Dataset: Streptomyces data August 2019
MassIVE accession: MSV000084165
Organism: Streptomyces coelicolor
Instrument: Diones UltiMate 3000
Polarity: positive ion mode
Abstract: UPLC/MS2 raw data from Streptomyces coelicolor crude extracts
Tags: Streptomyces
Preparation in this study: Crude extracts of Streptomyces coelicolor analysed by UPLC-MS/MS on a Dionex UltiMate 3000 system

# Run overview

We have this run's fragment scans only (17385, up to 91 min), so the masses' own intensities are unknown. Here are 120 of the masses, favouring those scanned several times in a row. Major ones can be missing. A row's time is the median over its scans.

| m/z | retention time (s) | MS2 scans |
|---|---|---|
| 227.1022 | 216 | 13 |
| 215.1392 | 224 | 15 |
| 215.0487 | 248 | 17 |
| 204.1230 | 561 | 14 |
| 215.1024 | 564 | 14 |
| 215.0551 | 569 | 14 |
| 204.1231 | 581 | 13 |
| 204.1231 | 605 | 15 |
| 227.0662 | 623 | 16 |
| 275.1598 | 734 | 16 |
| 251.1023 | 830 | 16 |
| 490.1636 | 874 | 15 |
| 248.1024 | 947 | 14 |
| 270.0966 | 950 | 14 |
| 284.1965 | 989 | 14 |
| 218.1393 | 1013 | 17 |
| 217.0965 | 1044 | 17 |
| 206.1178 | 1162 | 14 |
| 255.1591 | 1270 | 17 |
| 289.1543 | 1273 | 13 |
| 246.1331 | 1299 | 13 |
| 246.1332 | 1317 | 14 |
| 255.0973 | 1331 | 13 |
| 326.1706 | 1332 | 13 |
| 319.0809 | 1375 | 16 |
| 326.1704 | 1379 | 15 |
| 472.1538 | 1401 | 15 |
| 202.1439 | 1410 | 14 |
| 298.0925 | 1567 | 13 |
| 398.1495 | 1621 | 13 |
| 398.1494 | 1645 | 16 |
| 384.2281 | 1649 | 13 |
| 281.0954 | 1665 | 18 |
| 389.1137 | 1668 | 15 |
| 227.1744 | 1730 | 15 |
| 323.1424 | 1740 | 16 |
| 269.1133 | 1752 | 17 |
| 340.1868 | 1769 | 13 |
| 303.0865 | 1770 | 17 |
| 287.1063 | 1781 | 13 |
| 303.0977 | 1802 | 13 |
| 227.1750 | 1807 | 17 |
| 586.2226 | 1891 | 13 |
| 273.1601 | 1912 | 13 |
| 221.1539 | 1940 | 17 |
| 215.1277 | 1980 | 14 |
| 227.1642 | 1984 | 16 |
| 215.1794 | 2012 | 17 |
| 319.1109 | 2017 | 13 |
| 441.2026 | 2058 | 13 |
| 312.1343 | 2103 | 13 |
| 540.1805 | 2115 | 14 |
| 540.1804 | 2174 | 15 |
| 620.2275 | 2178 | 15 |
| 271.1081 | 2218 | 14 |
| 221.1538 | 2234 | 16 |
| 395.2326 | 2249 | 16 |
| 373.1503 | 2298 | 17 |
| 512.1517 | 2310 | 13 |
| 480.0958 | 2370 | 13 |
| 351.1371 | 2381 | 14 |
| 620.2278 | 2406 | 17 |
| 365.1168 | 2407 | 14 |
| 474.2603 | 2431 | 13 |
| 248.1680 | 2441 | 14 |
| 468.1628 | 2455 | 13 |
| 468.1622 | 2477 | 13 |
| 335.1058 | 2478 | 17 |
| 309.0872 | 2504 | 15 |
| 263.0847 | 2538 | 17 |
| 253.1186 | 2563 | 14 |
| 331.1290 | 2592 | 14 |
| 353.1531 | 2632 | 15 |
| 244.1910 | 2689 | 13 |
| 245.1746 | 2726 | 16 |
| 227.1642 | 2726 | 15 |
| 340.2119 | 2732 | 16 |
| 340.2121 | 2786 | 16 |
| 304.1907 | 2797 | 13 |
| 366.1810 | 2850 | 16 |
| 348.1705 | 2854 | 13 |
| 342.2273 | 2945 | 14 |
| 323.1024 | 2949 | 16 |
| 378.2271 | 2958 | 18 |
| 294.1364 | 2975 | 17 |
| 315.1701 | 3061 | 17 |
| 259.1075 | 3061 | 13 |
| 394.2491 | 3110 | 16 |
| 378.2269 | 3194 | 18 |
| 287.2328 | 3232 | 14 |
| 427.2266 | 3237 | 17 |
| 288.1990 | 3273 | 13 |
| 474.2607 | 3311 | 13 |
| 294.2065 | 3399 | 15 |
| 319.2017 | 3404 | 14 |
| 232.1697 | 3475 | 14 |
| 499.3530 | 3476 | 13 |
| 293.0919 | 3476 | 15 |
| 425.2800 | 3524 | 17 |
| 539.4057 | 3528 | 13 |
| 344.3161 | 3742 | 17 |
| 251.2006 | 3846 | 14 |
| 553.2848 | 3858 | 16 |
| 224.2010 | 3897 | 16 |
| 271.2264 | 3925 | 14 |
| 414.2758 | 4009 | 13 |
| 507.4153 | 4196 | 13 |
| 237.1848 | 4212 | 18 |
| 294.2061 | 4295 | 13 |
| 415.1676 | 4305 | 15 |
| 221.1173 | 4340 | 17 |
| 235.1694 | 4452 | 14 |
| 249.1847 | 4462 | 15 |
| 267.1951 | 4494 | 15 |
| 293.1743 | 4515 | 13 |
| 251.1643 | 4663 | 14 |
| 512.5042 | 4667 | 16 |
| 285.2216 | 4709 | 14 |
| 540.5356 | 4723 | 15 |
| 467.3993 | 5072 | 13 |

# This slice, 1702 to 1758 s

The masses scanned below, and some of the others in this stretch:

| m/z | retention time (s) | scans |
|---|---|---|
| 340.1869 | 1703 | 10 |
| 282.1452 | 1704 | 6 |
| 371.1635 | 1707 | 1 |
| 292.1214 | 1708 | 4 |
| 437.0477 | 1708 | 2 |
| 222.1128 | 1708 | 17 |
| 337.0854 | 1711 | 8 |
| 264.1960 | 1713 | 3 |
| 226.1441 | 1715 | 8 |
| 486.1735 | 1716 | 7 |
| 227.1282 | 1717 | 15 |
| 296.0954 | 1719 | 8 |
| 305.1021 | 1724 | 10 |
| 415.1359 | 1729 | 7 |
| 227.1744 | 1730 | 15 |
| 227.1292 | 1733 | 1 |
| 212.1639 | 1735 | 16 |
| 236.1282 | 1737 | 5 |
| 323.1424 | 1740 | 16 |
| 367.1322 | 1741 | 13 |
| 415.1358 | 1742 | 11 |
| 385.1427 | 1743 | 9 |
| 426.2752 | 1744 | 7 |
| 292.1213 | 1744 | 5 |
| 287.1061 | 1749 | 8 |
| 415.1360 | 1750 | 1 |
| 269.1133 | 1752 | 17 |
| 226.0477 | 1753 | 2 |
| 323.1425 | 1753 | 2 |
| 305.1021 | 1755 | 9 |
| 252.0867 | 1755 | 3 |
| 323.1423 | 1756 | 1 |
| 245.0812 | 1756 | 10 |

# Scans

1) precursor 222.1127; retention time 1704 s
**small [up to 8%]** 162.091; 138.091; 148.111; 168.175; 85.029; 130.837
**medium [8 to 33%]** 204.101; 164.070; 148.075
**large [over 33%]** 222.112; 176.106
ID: Likely formula C12H15NO3 ([M+H]+, ion C12H16NO3+). Estimated probability 0.97.
Peak formulas, by exact mass:
  222.112 = C12H16NO3+ precursor
  204.101 = C12H14NO2+ loss of H2O
  176.106 = C11H14NO+ loss of CH2O2
  164.070 = C9H10NO2+ loss of C3H6O
  162.091 = C10H12NO+ loss of C2H4O2
  148.111 = C10H14N+ loss of C2H2O3
  148.075 = C9H10NO+ loss of C3H6O2
  138.091 = C8H12NO+ loss of C4H4O2
  85.029 = C4H5O2+

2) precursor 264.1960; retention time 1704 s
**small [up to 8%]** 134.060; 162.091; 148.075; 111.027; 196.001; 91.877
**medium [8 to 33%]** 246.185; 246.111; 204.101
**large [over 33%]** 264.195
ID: Likely formula C16H25NO2 ([M+H]+, ion C16H26NO2+). Estimated probability 0.92.
Ranked candidates for C16H25NO2 [M+H]+:
  Fawcettimine, CC1CC2CC(=O)C3CCCN4CCCC23C4(O)C1 0.16
  Lycodoline, CC1CC2CC(=O)C3CCCN4CCCC2(O)C34C1 0.06
  O=C1CC2CCCC3(O)N4CCCCC23C1CCC4 0.04
  something else 0.74
Peak formulas, by exact mass:
  264.195 = C16H26NO2+ precursor
  246.185 = C16H24NO+ loss of H2O
  162.091 = C10H12NO+
  148.075 = C9H10NO+
  134.060 = C8H8NO+

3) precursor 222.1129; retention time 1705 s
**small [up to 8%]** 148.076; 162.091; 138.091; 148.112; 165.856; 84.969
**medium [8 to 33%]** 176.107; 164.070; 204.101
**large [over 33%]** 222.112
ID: Likely formula C12H15NO3 ([M+H]+, ion C12H16NO3+). Estimated probability 0.97.
Peak formulas, by exact mass:
  222.112 = C12H16NO3+ precursor
  204.101 = C12H14NO2+ loss of H2O
  176.107 = C11H14NO+ loss of CH2O2
  164.070 = C9H10NO2+ loss of C3H6O
  162.091 = C10H12NO+ loss of C2H4O2
  148.112 = C10H14N+ loss of C2H2O3
  148.076 = C9H10NO+ loss of C3H6O2
  138.091 = C8H12NO+ loss of C4H4O2

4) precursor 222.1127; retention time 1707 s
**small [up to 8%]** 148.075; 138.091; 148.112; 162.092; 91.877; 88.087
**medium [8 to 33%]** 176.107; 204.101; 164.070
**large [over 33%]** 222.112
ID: Likely formula C12H15NO3 ([M+H]+, ion C12H16NO3+). Estimated probability 0.93.
Peak formulas, by exact mass:
  222.112 = C12H16NO3+ precursor
  204.101 = C12H14NO2+ loss of H2O
  176.107 = C11H14NO+ loss of CH2O2
  164.070 = C9H10NO2+ loss of C3H6O
  162.092 = C10H12NO+ loss of C2H4O2
  148.112 = C10H14N+ loss of C2H2O3
  148.075 = C9H10NO+ loss of C3H6O2
  138.091 = C8H12NO+ loss of C4H4O2

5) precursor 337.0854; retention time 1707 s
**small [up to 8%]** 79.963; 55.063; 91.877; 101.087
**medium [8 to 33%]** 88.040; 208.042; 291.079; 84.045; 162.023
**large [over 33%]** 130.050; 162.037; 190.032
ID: Likely formula C15H16N2O5S ([M+H]+, ion C15H17N2O5S+). Estimated probability 0.98. Class: Carboxylic acids and derivatives.
Peak formulas, by exact mass:
  291.079 = C14H15N2O3S+ loss of CH2O2
  208.042 = C10H10NO2S+
  190.032 = C10H8NOS+
  162.037 = C9H8NS+
  162.023 = C5H8NO3S+
  130.050 = C5H8NO3+
  88.040 = C3H6NO2+
  84.045 = C4H6NO+

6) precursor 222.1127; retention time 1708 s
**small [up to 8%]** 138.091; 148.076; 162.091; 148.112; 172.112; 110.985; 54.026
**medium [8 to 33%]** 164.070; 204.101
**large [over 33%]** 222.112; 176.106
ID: Likely formula C12H15NO3 ([M+H]+, ion C12H16NO3+). Estimated probability 0.97.
Peak formulas, by exact mass:
  222.112 = C12H16NO3+ precursor
  204.101 = C12H14NO2+ loss of H2O
  176.106 = C11H14NO+ loss of CH2O2
  164.070 = C9H10NO2+ loss of C3H6O
  162.091 = C10H12NO+ loss of C2H4O2
  148.112 = C10H14N+ loss of C2H2O3
  148.076 = C9H10NO+ loss of C3H6O2
  138.091 = C8H12NO+ loss of C4H4O2

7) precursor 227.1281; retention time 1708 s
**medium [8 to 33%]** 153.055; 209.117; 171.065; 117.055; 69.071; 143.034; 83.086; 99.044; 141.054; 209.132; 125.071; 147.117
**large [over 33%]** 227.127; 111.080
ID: Formula C12H18O4 ([M+H]+), rings plus double bonds: 4. No structure assigned.
Peak formulas, by exact mass:
  227.127 = C12H19O4+ precursor
  209.117 = C12H17O3+ loss of H2O
  171.065 = C8H11O4+ loss of C4H8
  153.055 = C8H9O3+ loss of C4H10O
  147.117 = C11H15+ loss of CH4O4
  143.034 = C6H7O4+ loss of C6H12
  141.054 = C7H9O3+ loss of C5H10O
  117.055 = C5H9O3+
  111.080 = C7H11O+
  99.044 = C5H7O2+
  83.086 = C6H11+
  69.071 = C5H9+

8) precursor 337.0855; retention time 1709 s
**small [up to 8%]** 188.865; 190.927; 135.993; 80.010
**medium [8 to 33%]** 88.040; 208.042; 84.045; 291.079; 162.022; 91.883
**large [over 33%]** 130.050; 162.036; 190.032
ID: Likely formula C15H16N2O5S ([M+H]+, ion C15H17N2O5S+). Estimated probability 0.98. Class: Carboxylic acids and derivatives.
Peak formulas, by exact mass:
  291.079 = C14H15N2O3S+ loss of CH2O2
  208.042 = C10H10NO2S+
  190.032 = C10H8NOS+
  162.036 = C9H8NS+
  162.022 = C5H8NO3S+
  130.050 = C5H8NO3+
  88.040 = C3H6NO2+
  84.045 = C4H6NO+

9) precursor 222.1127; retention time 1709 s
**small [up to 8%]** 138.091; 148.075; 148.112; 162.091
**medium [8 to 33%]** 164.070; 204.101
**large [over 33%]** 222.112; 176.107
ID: Likely formula C12H15NO3 ([M+H]+, ion C12H16NO3+). Estimated probability 0.94.
Peak formulas, by exact mass:
  222.112 = C12H16NO3+ precursor
  204.101 = C12H14NO2+ loss of H2O
  176.107 = C11H14NO+ loss of CH2O2
  164.070 = C9H10NO2+ loss of C3H6O
  162.091 = C10H12NO+ loss of C2H4O2
  148.112 = C10H14N+ loss of C2H2O3
  148.075 = C9H10NO+ loss of C3H6O2
  138.091 = C8H12NO+ loss of C4H4O2

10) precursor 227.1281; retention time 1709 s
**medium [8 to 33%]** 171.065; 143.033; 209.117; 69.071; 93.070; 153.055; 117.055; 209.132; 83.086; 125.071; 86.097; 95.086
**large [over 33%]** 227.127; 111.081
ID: C12H19O4+ fits the precursor's mass; [M+H]+ of C12H18O4. Structure not assigned.
Peak formulas, by exact mass:
  227.127 = C12H19O4+ precursor
  209.117 = C12H17O3+ loss of H2O
  171.065 = C8H11O4+ loss of C4H8
  153.055 = C8H9O3+ loss of C4H10O
  143.033 = C6H7O4+ loss of C6H12
  117.055 = C5H9O3+
  111.081 = C7H11O+
  95.086 = C7H11+
  93.070 = C7H9+
  83.086 = C6H11+
  69.071 = C5H9+

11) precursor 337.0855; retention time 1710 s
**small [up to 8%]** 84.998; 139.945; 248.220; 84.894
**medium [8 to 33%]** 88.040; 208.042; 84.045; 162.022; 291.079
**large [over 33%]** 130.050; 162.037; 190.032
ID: Likely formula C15H16N2O5S ([M+H]+, ion C15H17N2O5S+). Estimated probability 0.98. Class: Carboxylic acids and derivatives.
Peak formulas, by exact mass:
  291.079 = C14H15N2O3S+ loss of CH2O2
  208.042 = C10H10NO2S+
  190.032 = C10H8NOS+
  162.037 = C9H8NS+
  162.022 = C5H8NO3S+
  130.050 = C5H8NO3+
  88.040 = C3H6NO2+
  84.045 = C4H6NO+

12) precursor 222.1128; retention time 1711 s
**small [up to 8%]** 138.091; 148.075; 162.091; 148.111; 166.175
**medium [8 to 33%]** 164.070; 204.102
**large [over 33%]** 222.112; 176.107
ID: Likely formula C12H15NO3 ([M+H]+, ion C12H16NO3+). Estimated probability 0.94.
Peak formulas, by exact mass:
  222.112 = C12H16NO3+ precursor
  204.102 = C12H14NO2+ loss of H2O
  176.107 = C11H14NO+ loss of CH2O2
  164.070 = C9H10NO2+ loss of C3H6O
  162.091 = C10H12NO+ loss of C2H4O2
  148.111 = C10H14N+ loss of C2H2O3
  148.075 = C9H10NO+ loss of C3H6O2
  138.091 = C8H12NO+ loss of C4H4O2

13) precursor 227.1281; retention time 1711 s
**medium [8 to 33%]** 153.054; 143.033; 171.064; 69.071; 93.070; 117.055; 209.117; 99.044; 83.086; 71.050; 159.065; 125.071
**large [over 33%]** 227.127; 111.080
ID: Level 4: C12H19O4+.
Peak formulas, by exact mass:
  227.127 = C12H19O4+ precursor
  209.117 = C12H17O3+ loss of H2O
  171.064 = C8H11O4+ loss of C4H8
  159.065 = C7H11O4+ loss of C5H8
  153.054 = C8H9O3+ loss of C4H10O
  143.033 = C6H7O4+ loss of C6H12
  117.055 = C5H9O3+
  111.080 = C7H11O+
  99.044 = C5H7O2+
  93.070 = C7H9+
  83.086 = C6H11+
  71.050 = C4H7O+
  69.071 = C5H9+

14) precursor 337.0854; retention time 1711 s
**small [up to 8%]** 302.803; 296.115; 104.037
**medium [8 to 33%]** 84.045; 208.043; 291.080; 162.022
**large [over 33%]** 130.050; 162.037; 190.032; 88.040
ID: Likely formula C15H16N2O5S ([M+H]+, ion C15H17N2O5S+). Estimated probability 0.98. Class: Carboxylic acids and derivatives.
Peak formulas, by exact mass:
  291.080 = C14H15N2O3S+ loss of CH2O2
  208.043 = C10H10NO2S+
  190.032 = C10H8NOS+
  162.037 = C9H8NS+
  162.022 = C5H8NO3S+
  130.050 = C5H8NO3+
  88.040 = C3H6NO2+
  84.045 = C4H6NO+

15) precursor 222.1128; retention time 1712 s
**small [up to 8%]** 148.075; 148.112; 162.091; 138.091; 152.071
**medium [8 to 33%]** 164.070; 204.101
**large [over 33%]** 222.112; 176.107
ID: Likely formula C12H15NO3 ([M+H]+, ion C12H16NO3+). Estimated probability 0.95.
Peak formulas, by exact mass:
  222.112 = C12H16NO3+ precursor
  204.101 = C12H14NO2+ loss of H2O
  176.107 = C11H14NO+ loss of CH2O2
  164.070 = C9H10NO2+ loss of C3H6O
  162.091 = C10H12NO+ loss of C2H4O2
  152.071 = C8H10NO2+ loss of C4H6O
  148.112 = C10H14N+ loss of C2H2O3
  148.075 = C9H10NO+ loss of C3H6O2
  138.091 = C8H12NO+ loss of C4H4O2

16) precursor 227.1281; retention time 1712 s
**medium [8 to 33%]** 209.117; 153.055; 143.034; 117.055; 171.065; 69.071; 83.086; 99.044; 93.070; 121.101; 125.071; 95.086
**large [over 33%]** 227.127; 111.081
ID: Ion C12H19O4+; neutral C12H18O4, RDBE 4; structure open.
Peak formulas, by exact mass:
  227.127 = C12H19O4+ precursor
  209.117 = C12H17O3+ loss of H2O
  171.065 = C8H11O4+ loss of C4H8
  153.055 = C8H9O3+ loss of C4H10O
  143.034 = C6H7O4+ loss of C6H12
  121.101 = C9H13+
  117.055 = C5H9O3+
  111.081 = C7H11O+
  99.044 = C5H7O2+
  95.086 = C7H11+
  93.070 = C7H9+
  83.086 = C6H11+
  69.071 = C5H9+

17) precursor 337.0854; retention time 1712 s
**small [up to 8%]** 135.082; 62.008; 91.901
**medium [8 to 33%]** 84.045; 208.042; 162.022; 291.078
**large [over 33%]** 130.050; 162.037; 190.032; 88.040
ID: Likely formula C15H16N2O5S ([M+H]+, ion C15H17N2O5S+). Estimated probability 0.98. Class: Carboxylic acids and derivatives.
Peak formulas, by exact mass:
  291.078 = C14H15N2O3S+ loss of CH2O2
  208.042 = C10H10NO2S+
  190.032 = C10H8NOS+
  162.037 = C9H8NS+
  162.022 = C5H8NO3S+
  130.050 = C5H8NO3+
  88.040 = C3H6NO2+
  84.045 = C4H6NO+

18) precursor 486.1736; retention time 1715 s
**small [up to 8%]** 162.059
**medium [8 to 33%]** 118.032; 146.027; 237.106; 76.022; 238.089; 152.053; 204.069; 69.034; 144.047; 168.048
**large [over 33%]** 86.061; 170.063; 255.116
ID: Ion formula probably C21H32N3O6S2+. Estimated probability 0.65.
Peak formulas, by exact mass:
  238.089 = C12H16NO2S+
  204.069 = C8H14NO3S+
  170.063 = C8H12NOS+
  168.048 = C8H10NOS+
  162.059 = C6H12NO2S+
  152.053 = C8H10NS+
  146.027 = C5H8NO2S+
  144.047 = C6H10NOS+
  118.032 = C4H8NOS+
  86.061 = C4H8NO+
  76.022 = C2H6NS+
  69.034 = C4H5O+

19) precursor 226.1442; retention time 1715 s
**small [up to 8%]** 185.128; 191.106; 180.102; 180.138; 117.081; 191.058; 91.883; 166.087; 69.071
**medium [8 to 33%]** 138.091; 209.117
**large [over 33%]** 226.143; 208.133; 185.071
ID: Likely formula C12H19NO3 ([M+H]+, ion C12H20NO3+). Estimated probability 0.72.
Peak formulas, by exact mass:
  226.143 = C12H20NO3+ precursor
  209.117 = C12H17O3+ loss of NH3
  208.133 = C12H18NO2+ loss of H2O
  191.106 = C12H15O2+ loss of H2O + NH3
  180.138 = C11H18NO+ loss of CH2O2
  180.102 = C10H14NO2+ loss of C2H6O
  166.087 = C9H12NO2+ loss of C3H8O
  138.091 = C8H12NO+ loss of C4H8O2
  69.071 = C5H9+

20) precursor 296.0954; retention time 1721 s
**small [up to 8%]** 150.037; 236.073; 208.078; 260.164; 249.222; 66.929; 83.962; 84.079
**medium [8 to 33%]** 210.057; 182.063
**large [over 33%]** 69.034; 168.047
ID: Ion formula probably C14H18NO4S+. Estimated probability 0.68.
Peak formulas, by exact mass:
  236.073 = C12H14NO2S+ loss of C2H4O2
  210.057 = C10H12NO2S+ loss of C4H6O2
  208.078 = C11H14NOS+ loss of C3H4O3
  182.063 = C9H12NOS+
  168.047 = C8H10NOS+
  150.037 = C8H8NS+
  69.034 = C4H5O+

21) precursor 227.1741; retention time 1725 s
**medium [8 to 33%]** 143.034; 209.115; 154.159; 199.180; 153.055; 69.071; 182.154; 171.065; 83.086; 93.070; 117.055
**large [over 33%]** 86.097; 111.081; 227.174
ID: Likely formula C12H22N2O2 ([M+H]+, ion C12H23N2O2+). Estimated probability 0.99. Class: Carboxylic acids and derivatives.
Ranked candidates for C12H22N2O2 [M+H]+:
  Cyclo(L-leucyl-leucyl), CC(C)CC1NC(=O)C(CC(C)C)NC1=O 0.16
  Cyclo-(Leu-Ile), CCC(C)C1N=C(O)C(CC(C)C)N=C1O 0.07
  cyclo(L-isoleucyl-isoleucyl), CCC(C)C1NC(=O)C(C(C)CC)NC1=O 0.03
  something else 0.74
Peak formulas, by exact mass:
  227.174 = C12H23N2O2+ precursor
  199.180 = C11H23N2O+ loss of CO
  182.154 = C11H20NO+ loss of CH3NO
  154.159 = C10H20N+ loss of C2H3NO2
  111.081 = C7H11O+
  93.070 = C7H9+
  86.097 = C5H12N+
  83.086 = C6H11+
  69.071 = C5H9+

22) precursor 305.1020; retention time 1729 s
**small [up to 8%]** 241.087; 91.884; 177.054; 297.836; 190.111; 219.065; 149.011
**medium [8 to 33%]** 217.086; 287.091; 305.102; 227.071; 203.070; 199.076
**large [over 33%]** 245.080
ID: Likely formula C16H16O6 ([M+H]+, ion C16H17O6+). A better scan would help confirm this. Estimated probability 0.80.
Ranked candidates for C16H16O6 [M+H]+:
  CC1(O)OC(CC(=O)O)CC2=Cc3cccc(O)c3C(=O)C21 0.15
  something else 0.85
Peak formulas, by exact mass:
  305.102 = C16H17O6+ precursor
  287.091 = C16H15O5+ loss of H2O
  245.080 = C14H13O4+ loss of C2H4O2
  241.087 = C15H13O3+ loss of CH2O2 + H2O
  227.071 = C14H11O3+ loss of C2H6O3
  217.086 = C13H13O3+ loss of C3H4O3
  203.070 = C12H11O3+
  199.076 = C13H11O2+

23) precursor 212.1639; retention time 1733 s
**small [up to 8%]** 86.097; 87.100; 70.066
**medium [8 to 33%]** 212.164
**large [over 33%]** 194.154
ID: Likely formula C12H21NO2 ([M+H]+, ion C12H22NO2+). Estimated probability 0.76.
Peak formulas, by exact mass:
  212.164 = C12H22NO2+ precursor
  194.154 = C12H20NO+ loss of H2O

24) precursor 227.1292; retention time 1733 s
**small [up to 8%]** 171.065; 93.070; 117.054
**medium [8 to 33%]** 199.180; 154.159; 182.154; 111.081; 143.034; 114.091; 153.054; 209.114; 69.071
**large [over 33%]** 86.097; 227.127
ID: Fragments with one fitting formula: 86.097 C5H12N+, 69.071 C5H9+. Often a marker: 86.097 (leucine or isoleucine immonium); isomers are possible. Tentative formulas, best first: C13H15N4+, score 0.09. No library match.

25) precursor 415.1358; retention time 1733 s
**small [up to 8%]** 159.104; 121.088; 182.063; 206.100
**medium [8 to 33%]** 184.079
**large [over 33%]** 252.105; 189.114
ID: Tentative formulas, best first: C21H24ClN4OS+, score 0.14. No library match.

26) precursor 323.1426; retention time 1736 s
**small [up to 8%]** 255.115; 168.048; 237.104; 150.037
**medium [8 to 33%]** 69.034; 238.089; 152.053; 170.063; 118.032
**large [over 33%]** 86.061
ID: Ion formula probably C16H23N2O3S+. A better scan would help confirm this. Estimated probability 0.83.
Peak formulas, by exact mass:
  255.115 = C12H19N2O2S+ loss of C4H4O
  238.089 = C12H16NO2S+ loss of C4H7NO
  170.063 = C8H12NOS+
  168.048 = C8H10NOS+
  152.053 = C8H10NS+
  118.032 = C4H8NOS+
  86.061 = C4H8NO+
  69.034 = C4H5O+

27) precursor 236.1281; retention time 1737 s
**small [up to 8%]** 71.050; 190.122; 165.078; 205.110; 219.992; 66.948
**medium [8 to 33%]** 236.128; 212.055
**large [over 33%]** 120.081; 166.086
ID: [M+H]+ of C13H17NO3; best candidate, uncertain: Phe-C4:0, CCCC(=O)NC(Cc1ccccc1)C(=O)O. Estimated probability 0.53. Class: Carboxylic acids and derivatives.
Ranked candidates for C13H17NO3 [M+H]+:
  Phe-C4:0, CCCC(=O)NC(Cc1ccccc1)C(=O)O 0.53
  2-(2-methylpropanoylamino)-3-phenylpropanoic acid, CC(C)C(=O)NC(Cc1ccccc1)C(=O)O 0.18
  something else 0.29
Peak formulas, by exact mass:
  236.128 = C13H18NO3+ precursor
  166.086 = C9H12NO2+ loss of C4H6O
  120.081 = C8H10N+
  71.050 = C4H7O+

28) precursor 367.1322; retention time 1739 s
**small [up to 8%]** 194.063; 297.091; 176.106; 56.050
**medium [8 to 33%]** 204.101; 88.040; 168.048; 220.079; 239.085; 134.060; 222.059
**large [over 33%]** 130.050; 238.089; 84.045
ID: Ion formula probably C17H23N2O5S+. Estimated probability 0.69. Class: Carboxylic acids and derivatives.
Peak formulas, by exact mass:
  297.091 = C13H17N2O4S+ loss of C4H6O
  239.085 = C11H15N2O2S+
  238.089 = C12H16NO2S+
  222.059 = C11H12NO2S+
  220.079 = C12H14NOS+
  204.101 = C12H14NO2+
  194.063 = C10H12NOS+
  176.106 = C11H14NO+
  168.048 = C8H10NOS+
  134.060 = C8H8NO+
  130.050 = C5H8NO3+
  88.040 = C3H6NO2+
  84.045 = C4H6NO+
  56.050 = C3H6N+

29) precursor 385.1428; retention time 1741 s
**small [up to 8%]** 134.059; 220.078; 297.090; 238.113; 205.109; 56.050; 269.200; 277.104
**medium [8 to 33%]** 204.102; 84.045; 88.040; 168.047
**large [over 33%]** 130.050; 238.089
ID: Likely formula C17H24N2O6S ([M+H]+, ion C17H25N2O6S+). Estimated probability 0.84. Class: Carboxylic acids and derivatives.
Peak formulas, by exact mass:
  297.090 = C13H17N2O4S+ loss of C4H8O2
  238.089 = C12H16NO2S+
  220.078 = C12H14NOS+
  204.102 = C12H14NO2+
  168.047 = C8H10NOS+
  134.059 = C8H8NO+
  130.050 = C5H8NO3+
  88.040 = C3H6NO2+
  84.045 = C4H6NO+

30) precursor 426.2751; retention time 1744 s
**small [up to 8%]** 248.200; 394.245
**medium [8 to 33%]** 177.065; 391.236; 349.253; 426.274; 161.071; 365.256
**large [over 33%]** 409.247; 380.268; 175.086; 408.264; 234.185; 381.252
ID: The ion is C25H36N3O3+. Estimated probability 1.00.
Peak formulas, by exact mass:
  426.274 = C25H36N3O3+ precursor
  409.247 = C25H33N2O3+ loss of NH3
  408.264 = C25H34N3O2+ loss of H2O
  394.245 = C24H32N3O2+ loss of CH4O
  391.236 = C25H31N2O2+ loss of H2O + NH3
  381.252 = C24H33N2O2+ loss of CH3NO
  380.268 = C24H34N3O+ loss of CH2O2
  365.256 = C24H33N2O+ loss of CH3NO2
  248.200 = C16H26NO+
  234.185 = C15H24NO+
  177.065 = C9H9N2O2+
  175.086 = C10H11N2O+
  161.071 = C9H9N2O+

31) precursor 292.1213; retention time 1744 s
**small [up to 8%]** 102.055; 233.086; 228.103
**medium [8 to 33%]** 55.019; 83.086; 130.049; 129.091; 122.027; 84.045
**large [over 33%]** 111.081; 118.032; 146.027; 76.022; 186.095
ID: Likely formula C12H21NO5S ([M+H]+, ion C12H22NO5S+). Estimated probability 0.83. Class: Carboxylic acids and derivatives.
Peak formulas, by exact mass:
  228.103 = C11H18NO2S+ loss of CH2O2 + H2O
  186.095 = C9H16NOS+
  146.027 = C5H8NO2S+
  130.049 = C5H8NO3+
  129.091 = C7H13O2+
  122.027 = C3H8NO2S+
  118.032 = C4H8NOS+
  111.081 = C7H11O+
  102.055 = C4H8NO2+
  84.045 = C4H6NO+
  83.086 = C6H11+
  76.022 = C2H6NS+
  55.019 = C3H3O+

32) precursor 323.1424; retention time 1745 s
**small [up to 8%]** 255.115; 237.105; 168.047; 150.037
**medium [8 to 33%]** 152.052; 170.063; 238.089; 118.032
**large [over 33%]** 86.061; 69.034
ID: Likely formula C16H22N2O3S ([M+H]+, ion C16H23N2O3S+). Estimated probability 0.85.
Peak formulas, by exact mass:
  255.115 = C12H19N2O2S+ loss of C4H4O
  238.089 = C12H16NO2S+ loss of C4H7NO
  170.063 = C8H12NOS+
  152.052 = C8H10NS+
  118.032 = C4H8NOS+
  86.061 = C4H8NO+
  69.034 = C4H5O+

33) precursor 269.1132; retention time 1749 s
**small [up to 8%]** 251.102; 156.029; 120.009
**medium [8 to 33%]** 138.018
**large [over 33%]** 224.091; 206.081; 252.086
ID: Likely formula C12H16N2O5 ([M+H]+, ion C12H17N2O5+). Estimated probability 0.95.
Peak formulas, by exact mass:
  252.086 = C12H14NO5+ loss of NH3
  224.091 = C11H14NO4+ loss of CH3NO
  206.081 = C11H12NO3+ loss of CH5NO2
  138.018 = C6H4NO3+

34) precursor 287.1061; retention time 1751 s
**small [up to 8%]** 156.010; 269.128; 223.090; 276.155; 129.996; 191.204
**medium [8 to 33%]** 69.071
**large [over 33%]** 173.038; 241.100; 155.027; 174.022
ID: Ion formula probably C12H19N2O4S+. Estimated probability 0.68. Class: Carboxylic acids and derivatives.
Ranked candidates for C12H18N2O4S [M+H]+:
  CCC(C)C(NC(=O)c1csc(COC)n1)C(=O)O 0.17
  something else 0.83
Peak formulas, by exact mass:
  241.100 = C11H17N2O2S+ loss of CH2O2
  223.090 = C11H15N2OS+ loss of CH2O2 + H2O
  174.022 = C6H8NO3S+
  173.038 = C6H9N2O2S+
  156.010 = C6H6NO2S+
  155.027 = C6H7N2OS+
  69.071 = C5H9+

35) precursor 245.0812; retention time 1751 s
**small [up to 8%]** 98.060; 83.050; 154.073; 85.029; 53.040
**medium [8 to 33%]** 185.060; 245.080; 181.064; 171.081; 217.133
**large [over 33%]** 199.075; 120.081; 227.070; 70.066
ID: Mass differences fit H2O to 227.070, CH2O2 to 199.075, C2H4O2 to 185.060, CH2O2 + H2O to 181.064. Fragments with one fitting formula: 70.066 C4H8N+. Often a marker: 70.066 (proline immonium); isomers are possible. Formula: undetermined. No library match.

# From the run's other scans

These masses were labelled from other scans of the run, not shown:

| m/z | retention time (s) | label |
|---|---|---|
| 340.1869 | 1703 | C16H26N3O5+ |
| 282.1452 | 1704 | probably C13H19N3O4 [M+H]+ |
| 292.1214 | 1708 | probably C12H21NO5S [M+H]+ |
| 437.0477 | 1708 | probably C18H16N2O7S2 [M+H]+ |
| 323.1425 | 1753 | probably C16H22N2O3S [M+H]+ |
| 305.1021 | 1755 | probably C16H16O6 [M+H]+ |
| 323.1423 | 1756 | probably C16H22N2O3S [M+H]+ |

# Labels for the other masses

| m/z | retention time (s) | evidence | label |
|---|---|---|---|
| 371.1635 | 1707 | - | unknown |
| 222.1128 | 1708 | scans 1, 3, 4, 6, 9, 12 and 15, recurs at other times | probably C12H15NO3 [M+H]+ (perhaps background, or a peak's tail) |
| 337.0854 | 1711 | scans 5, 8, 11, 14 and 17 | probably C15H16N2O5S [M+H]+ |
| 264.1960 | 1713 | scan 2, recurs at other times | probably C16H25NO2 [M+H]+ (perhaps background, or a peak's tail) |
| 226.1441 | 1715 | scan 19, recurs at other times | probably C12H19NO3 [M+H]+ (perhaps background, or a peak's tail) |
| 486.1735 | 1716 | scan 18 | tentatively C21H32N3O6S2+ |
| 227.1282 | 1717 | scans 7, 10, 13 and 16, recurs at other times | probably C12H18O4 [M+H]+ (perhaps background, or a peak's tail) |
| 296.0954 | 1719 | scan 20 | tentatively C14H18NO4S+ |
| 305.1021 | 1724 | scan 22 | probably C16H16O6 [M+H]+ |
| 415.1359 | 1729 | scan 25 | unknown |
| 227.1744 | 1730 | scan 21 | probably C12H22N2O2 [M+H]+ |
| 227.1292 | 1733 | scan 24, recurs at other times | unknown (perhaps background, or a peak's tail) |
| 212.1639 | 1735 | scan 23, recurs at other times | probably C12H21NO2 [M+H]+ (perhaps background, or a peak's tail) |
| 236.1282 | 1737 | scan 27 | tentatively Phe-C4:0, C13H17NO3 [M+H]+ |
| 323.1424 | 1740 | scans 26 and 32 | probably C16H22N2O3S [M+H]+ |
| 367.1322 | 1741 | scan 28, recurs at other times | tentatively C17H23N2O5S+ (perhaps background, or a peak's tail) |
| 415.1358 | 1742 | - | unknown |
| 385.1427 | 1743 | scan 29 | probably C17H24N2O6S [M+H]+ |
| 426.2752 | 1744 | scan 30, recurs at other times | C25H36N3O3+ (perhaps background, or a peak's tail) |
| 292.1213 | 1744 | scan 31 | probably C12H21NO5S [M+H]+ |
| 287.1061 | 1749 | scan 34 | tentatively C12H19N2O4S+ |
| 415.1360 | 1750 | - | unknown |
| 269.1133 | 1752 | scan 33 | probably C12H16N2O5 [M+H]+ |
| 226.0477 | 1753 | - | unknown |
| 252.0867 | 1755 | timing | probably [M+H-NH3]+ of the molecule that gives 269.1133 (C12H16N2O5) |
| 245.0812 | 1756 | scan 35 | unknown |

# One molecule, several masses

- At 1752 s, 2 masses probably come from one molecule, C12H16N2O5: 269.1133 [M+H]+ and 252.0867 [M+H-NH3]+.